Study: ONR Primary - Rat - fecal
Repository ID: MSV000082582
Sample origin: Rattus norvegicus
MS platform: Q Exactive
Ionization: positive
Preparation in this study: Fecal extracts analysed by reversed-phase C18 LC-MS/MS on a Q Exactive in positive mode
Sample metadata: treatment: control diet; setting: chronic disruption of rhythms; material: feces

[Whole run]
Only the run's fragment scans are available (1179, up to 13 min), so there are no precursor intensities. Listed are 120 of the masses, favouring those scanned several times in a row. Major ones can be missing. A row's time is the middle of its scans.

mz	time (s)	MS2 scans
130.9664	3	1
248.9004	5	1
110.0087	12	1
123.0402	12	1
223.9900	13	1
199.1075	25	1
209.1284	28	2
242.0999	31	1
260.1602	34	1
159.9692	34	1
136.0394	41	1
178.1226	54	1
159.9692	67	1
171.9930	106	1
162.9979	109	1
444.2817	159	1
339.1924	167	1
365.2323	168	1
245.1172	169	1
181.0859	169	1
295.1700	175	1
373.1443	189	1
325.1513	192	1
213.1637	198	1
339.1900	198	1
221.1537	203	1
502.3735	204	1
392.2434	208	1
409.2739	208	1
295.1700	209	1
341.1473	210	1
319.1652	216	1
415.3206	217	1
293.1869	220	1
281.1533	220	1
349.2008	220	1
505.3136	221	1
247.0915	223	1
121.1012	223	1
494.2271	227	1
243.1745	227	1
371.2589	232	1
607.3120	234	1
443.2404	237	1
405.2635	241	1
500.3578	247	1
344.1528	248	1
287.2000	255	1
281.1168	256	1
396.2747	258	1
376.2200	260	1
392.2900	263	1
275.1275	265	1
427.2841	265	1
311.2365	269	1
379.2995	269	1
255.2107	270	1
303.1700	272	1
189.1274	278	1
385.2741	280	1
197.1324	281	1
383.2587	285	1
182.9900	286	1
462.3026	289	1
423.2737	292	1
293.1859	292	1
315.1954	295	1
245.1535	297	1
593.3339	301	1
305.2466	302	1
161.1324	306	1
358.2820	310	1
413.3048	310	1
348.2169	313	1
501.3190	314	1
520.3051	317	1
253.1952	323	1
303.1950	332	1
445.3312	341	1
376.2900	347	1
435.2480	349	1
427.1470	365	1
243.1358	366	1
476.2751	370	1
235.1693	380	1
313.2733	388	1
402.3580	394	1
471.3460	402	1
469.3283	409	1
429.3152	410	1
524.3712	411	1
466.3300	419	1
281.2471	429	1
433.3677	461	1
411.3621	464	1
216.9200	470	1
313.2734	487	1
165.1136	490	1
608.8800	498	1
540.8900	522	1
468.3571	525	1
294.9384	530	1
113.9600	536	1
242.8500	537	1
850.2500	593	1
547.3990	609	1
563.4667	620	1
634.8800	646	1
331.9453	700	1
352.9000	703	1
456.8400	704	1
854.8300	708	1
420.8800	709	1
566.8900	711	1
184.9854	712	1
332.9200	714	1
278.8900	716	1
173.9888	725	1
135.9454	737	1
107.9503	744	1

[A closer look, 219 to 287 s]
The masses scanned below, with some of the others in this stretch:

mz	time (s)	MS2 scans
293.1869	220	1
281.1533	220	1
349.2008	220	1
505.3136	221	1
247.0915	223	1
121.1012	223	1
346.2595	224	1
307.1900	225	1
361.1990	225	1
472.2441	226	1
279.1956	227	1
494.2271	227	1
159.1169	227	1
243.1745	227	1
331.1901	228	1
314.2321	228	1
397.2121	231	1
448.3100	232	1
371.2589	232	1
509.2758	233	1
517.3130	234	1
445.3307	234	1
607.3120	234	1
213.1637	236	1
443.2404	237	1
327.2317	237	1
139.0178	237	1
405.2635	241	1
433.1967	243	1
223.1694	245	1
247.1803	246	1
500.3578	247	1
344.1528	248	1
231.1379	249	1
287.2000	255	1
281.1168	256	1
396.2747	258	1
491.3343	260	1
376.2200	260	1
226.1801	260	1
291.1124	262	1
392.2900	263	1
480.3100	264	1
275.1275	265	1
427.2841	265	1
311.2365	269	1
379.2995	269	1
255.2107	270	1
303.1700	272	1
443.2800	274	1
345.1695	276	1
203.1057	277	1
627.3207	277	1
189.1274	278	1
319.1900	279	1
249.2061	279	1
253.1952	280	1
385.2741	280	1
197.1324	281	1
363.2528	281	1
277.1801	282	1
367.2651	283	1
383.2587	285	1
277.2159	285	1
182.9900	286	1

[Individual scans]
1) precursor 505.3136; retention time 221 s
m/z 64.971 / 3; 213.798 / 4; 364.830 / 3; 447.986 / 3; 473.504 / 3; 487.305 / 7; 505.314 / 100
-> Best ion formula, uncertain: C27H46NaO7+.

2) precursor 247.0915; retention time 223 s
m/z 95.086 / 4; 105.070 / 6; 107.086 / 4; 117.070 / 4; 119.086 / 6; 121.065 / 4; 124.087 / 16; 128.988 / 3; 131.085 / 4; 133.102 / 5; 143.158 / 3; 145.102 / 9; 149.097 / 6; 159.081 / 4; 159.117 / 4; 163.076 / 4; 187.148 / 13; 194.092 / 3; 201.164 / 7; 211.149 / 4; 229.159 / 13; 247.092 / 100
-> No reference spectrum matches. No confident formula. Fragments with one fitting formula: 159.117 C12H15+, 133.102 C10H13+, 131.085 C10H11+, 124.087 C6H10N3+, 119.086 C9H11+, 117.070 C9H9+, 107.086 C8H11+, 105.070 C8H9+, 95.086 C7H11+.

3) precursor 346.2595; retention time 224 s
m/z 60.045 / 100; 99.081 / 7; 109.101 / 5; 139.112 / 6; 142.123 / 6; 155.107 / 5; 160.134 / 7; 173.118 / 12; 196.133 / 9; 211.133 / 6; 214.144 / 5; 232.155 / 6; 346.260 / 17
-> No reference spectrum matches. Tentative formulas, best first: C18H36NO5+, score 0.52. Under C18H36NO5+: peaks explained: 232.155 C11H22NO4+, 214.144 C11H20NO3+, 173.118 C9H17O3+, 160.134 C8H18NO2+, 155.107 C9H15O2+, 142.123 C8H16NO+, 139.112 C9H15O+, 109.101 C8H13+, 99.081 C6H11O+, 60.045 C2H6NO+.

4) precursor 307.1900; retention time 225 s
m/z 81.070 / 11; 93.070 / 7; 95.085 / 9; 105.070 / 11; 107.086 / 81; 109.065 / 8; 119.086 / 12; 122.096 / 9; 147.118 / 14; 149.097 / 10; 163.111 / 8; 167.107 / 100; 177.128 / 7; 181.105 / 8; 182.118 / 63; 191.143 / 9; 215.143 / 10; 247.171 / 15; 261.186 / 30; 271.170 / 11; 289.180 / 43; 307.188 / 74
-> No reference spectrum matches. No confident formula. Mass differences fit H2O to 289.180, 2 H2O to 271.170, CH2O2 to 261.186. Fragments with one fitting formula: 149.097 C10H13O+, 147.118 C11H15+, 122.096 C8H12N+, 119.086 C9H11+, 109.065 C7H9O+, 107.086 C8H11+, 105.070 C8H9+, 95.085 C7H11+, 93.070 C7H9+, 81.070 C6H9+.

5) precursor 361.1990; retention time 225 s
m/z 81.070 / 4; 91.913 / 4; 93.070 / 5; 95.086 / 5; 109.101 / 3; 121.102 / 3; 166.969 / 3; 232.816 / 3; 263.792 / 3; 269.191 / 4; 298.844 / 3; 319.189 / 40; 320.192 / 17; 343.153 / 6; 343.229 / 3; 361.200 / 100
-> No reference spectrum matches. No confident formula. Mass differences fit C2H2O to 319.189. Fragments with one fitting formula: 121.102 C9H13+, 109.101 C8H13+, 95.086 C7H11+, 93.070 C7H9+, 81.070 C6H9+.

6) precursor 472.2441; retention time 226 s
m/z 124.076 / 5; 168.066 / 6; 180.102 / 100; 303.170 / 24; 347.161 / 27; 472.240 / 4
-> Best ion formula, uncertain: C25H34N3O6+. This scan alone may not settle the call.
Assigned peaks:
m/z 472.240 C25H34N3O6+ (precursor)
m/z 347.161 C18H23N2O5+
m/z 303.170 C17H23N2O3+
m/z 180.102 C10H14NO2+
m/z 168.066 C8H10NO3+
m/z 124.076 C7H10NO+

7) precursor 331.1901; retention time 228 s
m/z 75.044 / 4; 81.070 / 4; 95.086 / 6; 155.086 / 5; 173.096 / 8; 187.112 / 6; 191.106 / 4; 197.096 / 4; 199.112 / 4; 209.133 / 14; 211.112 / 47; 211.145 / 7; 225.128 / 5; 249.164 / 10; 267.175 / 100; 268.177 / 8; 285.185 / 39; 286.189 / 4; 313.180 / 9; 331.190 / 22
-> Tentatively 15-Hydroxy-7-oxodehydroabietic acid, CC(C)(O)c1ccc2c(c1)C(=O)CC1C(C)(C(=O)O)CCCC21C or a related isomer (C20H26O4, [M+H]+). Class: Prenol lipids.
Possible structures for C20H26O4 [M+H]+ (probability):
25% 15-Hydroxy-7-oxodehydroabietic acid, CC(C)(O)c1ccc2c(c1)C(=O)CC1C(C)(C(=O)O)CCCC21C
12% C=C(CO)c1ccc2c(c1)C(O)CC1C(C)(C(=O)O)CCCC21C
63% none of these
Assigned peaks:
m/z 331.190 C20H27O4+ (precursor)
m/z 313.180 C20H25O3+ (loss of H2O)
m/z 285.185 C19H25O2+ (loss of CH2O2)
m/z 267.175 C19H23O+ (loss of CH2O2 + H2O)
m/z 249.164 C19H21+
m/z 225.128 C16H17O+
m/z 211.112 C15H15O+
m/z 209.133 C16H17+
m/z 199.112 C14H15O+
m/z 197.096 C14H13O+
m/z 191.106 C12H15O2+
m/z 187.112 C13H15O+
m/z 173.096 C12H13O+
m/z 155.086 C12H11+
m/z 95.086 C7H11+
m/z 81.070 C6H9+
m/z 75.044 C3H7O2+

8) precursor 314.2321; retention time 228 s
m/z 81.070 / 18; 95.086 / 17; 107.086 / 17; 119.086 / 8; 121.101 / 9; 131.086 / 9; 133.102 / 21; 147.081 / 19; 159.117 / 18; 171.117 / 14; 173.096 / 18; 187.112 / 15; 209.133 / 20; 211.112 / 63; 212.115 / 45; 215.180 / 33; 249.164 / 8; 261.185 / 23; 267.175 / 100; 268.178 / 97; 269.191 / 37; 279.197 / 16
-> Ion formula C17H32NO4+; adduct and structure open. This scan alone may not settle the call. Some main peaks are unassigned, so the spectrum may be mixed.

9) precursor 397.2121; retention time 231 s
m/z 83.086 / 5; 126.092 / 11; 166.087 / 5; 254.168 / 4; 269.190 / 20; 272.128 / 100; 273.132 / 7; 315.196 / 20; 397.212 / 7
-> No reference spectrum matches. Tentative formulas, best first: C23H29N2O4+, score 0.82. Top candidate: [M+H]+ of C23H28N2O4. Under C23H29N2O4+: assigned product ions: 315.196 C20H27O3+, 272.128 C16H18NO3+, 269.190 C19H25O+, 166.087 C9H12NO2+, 126.092 C7H12NO+, 83.086 C6H11+.

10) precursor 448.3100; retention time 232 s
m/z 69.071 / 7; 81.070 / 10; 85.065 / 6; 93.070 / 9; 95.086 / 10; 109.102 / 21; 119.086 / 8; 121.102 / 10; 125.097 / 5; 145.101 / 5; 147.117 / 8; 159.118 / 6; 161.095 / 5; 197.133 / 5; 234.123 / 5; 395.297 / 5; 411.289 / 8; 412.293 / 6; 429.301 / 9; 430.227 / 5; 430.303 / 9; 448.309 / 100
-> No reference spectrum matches. No confident formula. Fragments with one fitting formula: 147.117 C11H15+, 121.102 C9H13+, 119.086 C9H11+, 109.102 C8H13+, 95.086 C7H11+, 93.070 C7H9+, 85.065 C5H9O+, 81.070 C6H9+.

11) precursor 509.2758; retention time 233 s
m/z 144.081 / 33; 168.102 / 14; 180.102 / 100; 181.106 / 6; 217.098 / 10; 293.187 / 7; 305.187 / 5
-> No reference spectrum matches. Tentative formulas, best first: C28H37N4O5+, score 0.30. Fragments with one fitting formula: 144.081 C10H10N+.

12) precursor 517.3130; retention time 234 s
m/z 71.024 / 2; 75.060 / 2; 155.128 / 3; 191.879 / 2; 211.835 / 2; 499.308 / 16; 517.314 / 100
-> Best ion formula, uncertain: C28H46NaO7+. This scan alone may not settle the call.

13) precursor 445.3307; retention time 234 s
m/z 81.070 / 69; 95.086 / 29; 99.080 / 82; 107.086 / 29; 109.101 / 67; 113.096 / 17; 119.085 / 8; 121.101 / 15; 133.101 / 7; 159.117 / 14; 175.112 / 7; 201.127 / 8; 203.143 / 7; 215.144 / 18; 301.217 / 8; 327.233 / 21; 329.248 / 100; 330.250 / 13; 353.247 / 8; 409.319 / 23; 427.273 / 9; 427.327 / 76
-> Likely formula C28H44O4 ([M+H]+, ion C28H45O4+). Class: Steroids and steroid derivatives.
Assigned peaks:
m/z 329.248 C22H33O2+
m/z 327.233 C22H31O2+
m/z 301.217 C20H29O2+
m/z 215.144 C15H19O+
m/z 203.143 C14H19O+
m/z 201.127 C14H17O+
m/z 175.112 C12H15O+
m/z 159.117 C12H15+
m/z 133.101 C10H13+
m/z 121.101 C9H13+
m/z 119.085 C9H11+
m/z 113.096 C7H13O+
m/z 109.101 C8H13+
m/z 107.086 C8H11+
m/z 99.080 C6H11O+
m/z 95.086 C7H11+
m/z 81.070 C6H9+

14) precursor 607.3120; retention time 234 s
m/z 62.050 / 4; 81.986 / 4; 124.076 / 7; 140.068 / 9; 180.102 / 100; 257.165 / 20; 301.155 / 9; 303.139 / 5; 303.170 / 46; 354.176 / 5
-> Likely formula C33H42N4O7 ([M+H]+, ion C33H43N4O7+).
Assigned peaks:
m/z 303.170 C17H23N2O3+
m/z 303.139 C21H19O2+
m/z 301.155 C17H21N2O3+
m/z 257.165 C16H21N2O+
m/z 180.102 C10H14NO2+
m/z 124.076 C7H10NO+

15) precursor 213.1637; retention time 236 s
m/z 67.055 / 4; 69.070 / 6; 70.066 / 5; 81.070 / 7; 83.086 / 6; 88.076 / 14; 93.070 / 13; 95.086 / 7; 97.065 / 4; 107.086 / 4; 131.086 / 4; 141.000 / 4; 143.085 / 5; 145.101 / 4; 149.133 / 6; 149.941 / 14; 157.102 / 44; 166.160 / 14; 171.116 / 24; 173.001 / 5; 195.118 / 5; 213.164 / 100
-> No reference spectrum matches. No confident formula. Mass differences fit C3H6 to 171.116, C4H8 to 157.102, C5H8 to 145.101. Fragments with one fitting formula: 171.116 C13H15+, 157.102 C12H13+, 149.133 C11H17+, 145.101 C11H13+, 143.085 C11H11+, 131.086 C10H11+, 107.086 C8H11+, 95.086 C7H11+, 93.070 C7H9+, 83.086 C6H11+, 81.070 C6H9+, 69.070 C5H9+, 67.055 C5H7+.

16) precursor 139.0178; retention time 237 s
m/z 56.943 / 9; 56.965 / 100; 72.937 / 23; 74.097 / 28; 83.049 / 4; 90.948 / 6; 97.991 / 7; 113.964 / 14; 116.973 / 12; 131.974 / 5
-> Reads as inorganic or metal-containing ion.

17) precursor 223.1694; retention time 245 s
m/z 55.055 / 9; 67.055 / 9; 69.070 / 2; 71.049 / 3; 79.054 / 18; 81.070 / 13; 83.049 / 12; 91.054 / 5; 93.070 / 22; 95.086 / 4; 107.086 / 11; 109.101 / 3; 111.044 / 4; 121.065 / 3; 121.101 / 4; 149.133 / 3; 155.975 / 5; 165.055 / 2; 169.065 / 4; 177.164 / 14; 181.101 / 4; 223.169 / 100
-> Likely formula C14H22O2 ([M+H]+, ion C14H23O2+).
Assigned peaks:
m/z 223.169 C14H23O2+ (precursor)
m/z 177.164 C13H21+ (loss of CH2O2)
m/z 149.133 C11H17+ (loss of C3H6O2)
m/z 121.101 C9H13+
m/z 121.065 C8H9O+
m/z 111.044 C6H7O2+
m/z 109.101 C8H13+
m/z 107.086 C8H11+
m/z 95.086 C7H11+
m/z 93.070 C7H9+
m/z 91.054 C7H7+
m/z 83.049 C5H7O+
m/z 81.070 C6H9+
m/z 79.054 C6H7+
m/z 71.049 C4H7O+
m/z 69.070 C5H9+
m/z 67.055 C5H7+
m/z 55.055 C4H7+

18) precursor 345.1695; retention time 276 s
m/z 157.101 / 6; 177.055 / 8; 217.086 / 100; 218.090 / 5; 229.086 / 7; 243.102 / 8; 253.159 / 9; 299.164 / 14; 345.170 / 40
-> Ion formula C20H25O5+; adduct and structure open. Class: Prenol lipids.
Assigned peaks:
m/z 345.170 C20H25O5+ (precursor)
m/z 299.164 C19H23O3+ (loss of CH2O2)
m/z 253.159 C18H21O+ (loss of C2H4O4)
m/z 243.102 C15H15O3+
m/z 229.086 C14H13O3+
m/z 217.086 C13H13O3+
m/z 177.055 C10H9O3+
m/z 157.101 C12H13+

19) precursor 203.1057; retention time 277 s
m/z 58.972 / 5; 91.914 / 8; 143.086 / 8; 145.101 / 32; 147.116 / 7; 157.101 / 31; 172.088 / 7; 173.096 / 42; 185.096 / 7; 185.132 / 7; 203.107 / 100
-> Ion formula C13H15O2+; adduct and structure open.
Assigned peaks:
m/z 203.107 C13H15O2+ (precursor)
m/z 185.096 C13H13O+ (loss of H2O)
m/z 173.096 C12H13O+ (loss of CH2O)
m/z 172.088 C12H12O+•
m/z 157.101 C12H13+ (loss of CH2O2)
m/z 147.116 C11H15+ (loss of C2O2)
m/z 145.101 C11H13+ (loss of C2H2O2)
m/z 143.086 C11H11+ (loss of C2H4O2)

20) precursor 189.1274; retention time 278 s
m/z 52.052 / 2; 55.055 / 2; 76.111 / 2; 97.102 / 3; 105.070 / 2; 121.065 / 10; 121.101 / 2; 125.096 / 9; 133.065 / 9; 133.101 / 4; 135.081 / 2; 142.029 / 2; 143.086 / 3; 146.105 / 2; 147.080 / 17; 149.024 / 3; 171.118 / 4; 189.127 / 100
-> Ion formula C13H17O+; adduct and structure open. This scan alone may not settle the call.
Assigned peaks:
m/z 189.127 C13H17O+ (precursor)
m/z 171.118 C13H15+ (loss of H2O)
m/z 147.080 C10H11O+ (loss of C3H6)
m/z 143.086 C11H11+ (loss of C2H6O)
m/z 135.081 C9H11O+ (loss of C4H6)
m/z 133.101 C10H13+ (loss of C3H4O)
m/z 133.065 C9H9O+ (loss of C4H8)
m/z 125.096 C8H13O+ (loss of C5H4)
m/z 121.101 C9H13+ (loss of C4H4O)
m/z 121.065 C8H9O+ (loss of C5H8)
m/z 105.070 C8H9+ (loss of C5H8O)
m/z 97.102 C7H13+ (loss of C6H4O)
m/z 55.055 C4H7+

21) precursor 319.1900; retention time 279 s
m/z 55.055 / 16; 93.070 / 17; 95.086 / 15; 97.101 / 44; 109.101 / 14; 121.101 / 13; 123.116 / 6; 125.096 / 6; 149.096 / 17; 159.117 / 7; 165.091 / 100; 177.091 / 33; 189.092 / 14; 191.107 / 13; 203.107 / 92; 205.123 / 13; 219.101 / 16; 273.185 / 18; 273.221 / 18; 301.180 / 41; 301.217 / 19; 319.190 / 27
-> Ion formula C19H27O4+; adduct and structure open.
Assigned peaks:
m/z 319.190 C19H27O4+ (precursor)
m/z 301.180 C19H25O3+ (loss of H2O)
m/z 273.185 C18H25O2+ (loss of CH2O2)
m/z 219.101 C13H15O3+
m/z 205.123 C13H17O2+
m/z 203.107 C13H15O2+
m/z 191.107 C12H15O2+
m/z 189.092 C12H13O2+
m/z 177.091 C11H13O2+
m/z 165.091 C10H13O2+
m/z 159.117 C12H15+
m/z 149.096 C10H13O+
m/z 125.096 C8H13O+
m/z 123.116 C9H15+
m/z 121.101 C9H13+
m/z 109.101 C8H13+
m/z 97.101 C7H13+
m/z 95.086 C7H11+
m/z 93.070 C7H9+
m/z 55.055 C4H7+

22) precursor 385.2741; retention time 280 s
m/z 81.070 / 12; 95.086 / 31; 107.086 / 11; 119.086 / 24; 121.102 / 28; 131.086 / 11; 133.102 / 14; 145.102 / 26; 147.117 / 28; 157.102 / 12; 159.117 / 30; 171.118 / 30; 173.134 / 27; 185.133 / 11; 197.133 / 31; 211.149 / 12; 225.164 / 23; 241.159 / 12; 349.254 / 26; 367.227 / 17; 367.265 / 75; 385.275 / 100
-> Ion formula C25H37O3+; adduct and structure open.
Assigned peaks:
m/z 385.275 C25H37O3+ (precursor)
m/z 349.254 C25H33O+ (loss of 2 H2O)
m/z 241.159 C17H21O+
m/z 225.164 C17H21+
m/z 211.149 C16H19+
m/z 197.133 C15H17+
m/z 185.133 C14H17+
m/z 173.134 C13H17+
m/z 171.118 C13H15+
m/z 159.117 C12H15+
m/z 147.117 C11H15+
m/z 145.102 C11H13+
m/z 133.102 C10H13+
m/z 131.086 C10H11+
m/z 121.102 C9H13+
m/z 119.086 C9H11+
m/z 107.086 C8H11+
m/z 95.086 C7H11+
m/z 81.070 C6H9+

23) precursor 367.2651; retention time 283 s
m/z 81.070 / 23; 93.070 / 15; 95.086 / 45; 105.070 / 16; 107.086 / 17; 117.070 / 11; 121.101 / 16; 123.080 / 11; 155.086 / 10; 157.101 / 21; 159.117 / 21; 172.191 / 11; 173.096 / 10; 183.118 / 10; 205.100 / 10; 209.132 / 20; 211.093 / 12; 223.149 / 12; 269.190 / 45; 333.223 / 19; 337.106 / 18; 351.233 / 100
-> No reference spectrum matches. No confident formula. Fragments with one fitting formula: 159.117 C12H15+, 157.101 C12H13+, 155.086 C12H11+, 121.101 C9H13+, 117.070 C9H9+, 107.086 C8H11+, 105.070 C8H9+, 95.086 C7H11+, 93.070 C7H9+, 81.070 C6H9+.

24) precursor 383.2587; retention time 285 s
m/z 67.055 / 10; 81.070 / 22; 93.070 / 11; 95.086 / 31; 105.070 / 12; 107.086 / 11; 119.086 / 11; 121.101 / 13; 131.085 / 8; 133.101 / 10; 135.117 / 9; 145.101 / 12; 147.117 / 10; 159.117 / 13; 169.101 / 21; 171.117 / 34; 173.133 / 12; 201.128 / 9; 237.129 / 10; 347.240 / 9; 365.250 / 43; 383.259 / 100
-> Best ion formula, uncertain: C25H35O3+.
Assigned peaks:
m/z 383.259 C25H35O3+ (precursor)
m/z 201.128 C14H17O+
m/z 173.133 C13H17+
m/z 171.117 C13H15+
m/z 169.101 C13H13+
m/z 159.117 C12H15+
m/z 147.117 C11H15+
m/z 145.101 C11H13+
m/z 135.117 C10H15+
m/z 133.101 C10H13+
m/z 131.085 C10H11+
m/z 121.101 C9H13+
m/z 119.086 C9H11+
m/z 107.086 C8H11+
m/z 105.070 C8H9+
m/z 95.086 C7H11+
m/z 93.070 C7H9+
m/z 81.070 C6H9+
m/z 67.055 C5H7+

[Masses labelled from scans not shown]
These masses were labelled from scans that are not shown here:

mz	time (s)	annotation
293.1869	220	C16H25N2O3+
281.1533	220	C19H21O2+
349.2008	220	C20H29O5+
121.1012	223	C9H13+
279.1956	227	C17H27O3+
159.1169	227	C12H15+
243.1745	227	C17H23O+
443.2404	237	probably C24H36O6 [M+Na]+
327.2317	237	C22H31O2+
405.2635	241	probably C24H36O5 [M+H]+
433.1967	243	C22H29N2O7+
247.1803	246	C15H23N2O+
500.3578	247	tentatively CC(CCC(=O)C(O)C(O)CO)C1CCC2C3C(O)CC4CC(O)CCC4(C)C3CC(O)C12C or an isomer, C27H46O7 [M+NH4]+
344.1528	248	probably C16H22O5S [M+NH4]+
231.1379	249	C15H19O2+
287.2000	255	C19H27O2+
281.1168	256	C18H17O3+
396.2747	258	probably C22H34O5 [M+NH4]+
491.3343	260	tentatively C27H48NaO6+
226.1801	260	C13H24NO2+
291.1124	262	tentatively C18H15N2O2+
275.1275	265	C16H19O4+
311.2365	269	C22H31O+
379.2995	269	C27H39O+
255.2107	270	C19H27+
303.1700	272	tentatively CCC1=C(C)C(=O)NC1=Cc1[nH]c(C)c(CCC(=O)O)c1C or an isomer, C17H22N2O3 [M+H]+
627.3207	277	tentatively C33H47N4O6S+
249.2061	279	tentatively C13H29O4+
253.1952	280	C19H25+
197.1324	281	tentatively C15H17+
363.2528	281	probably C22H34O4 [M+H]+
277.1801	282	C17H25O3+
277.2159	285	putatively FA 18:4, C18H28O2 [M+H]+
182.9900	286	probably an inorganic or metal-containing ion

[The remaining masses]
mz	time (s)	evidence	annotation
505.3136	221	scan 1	tentatively C27H46NaO7+
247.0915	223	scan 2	unlabelled
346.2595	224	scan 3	unlabelled
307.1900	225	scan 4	unlabelled
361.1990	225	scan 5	unlabelled
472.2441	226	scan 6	tentatively C25H34N3O6+
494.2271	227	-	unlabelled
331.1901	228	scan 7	tentatively 15-Hydroxy-7-oxodehydroabietic acid or an isomer, C20H26O4 [M+H]+
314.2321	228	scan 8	probably C17H32NO4+ (the spectrum may be mixed)
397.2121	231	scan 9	unlabelled
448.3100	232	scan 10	unlabelled
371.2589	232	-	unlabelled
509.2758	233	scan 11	unlabelled
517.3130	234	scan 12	tentatively C28H46NaO7+
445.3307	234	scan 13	probably C28H44O4 [M+H]+
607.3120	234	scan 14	probably C33H42N4O7 [M+H]+
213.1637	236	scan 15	unlabelled
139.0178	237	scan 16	probably an inorganic or metal-containing ion
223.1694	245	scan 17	probably C14H22O2 [M+H]+
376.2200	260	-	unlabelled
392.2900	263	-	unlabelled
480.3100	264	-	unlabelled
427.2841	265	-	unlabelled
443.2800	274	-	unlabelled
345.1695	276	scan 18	C20H25O5+
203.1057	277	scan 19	C13H15O2+
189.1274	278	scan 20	probably C13H17O+
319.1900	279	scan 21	C19H27O4+
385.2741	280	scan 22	C25H37O3+
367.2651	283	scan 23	unlabelled
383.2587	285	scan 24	tentatively C25H35O3+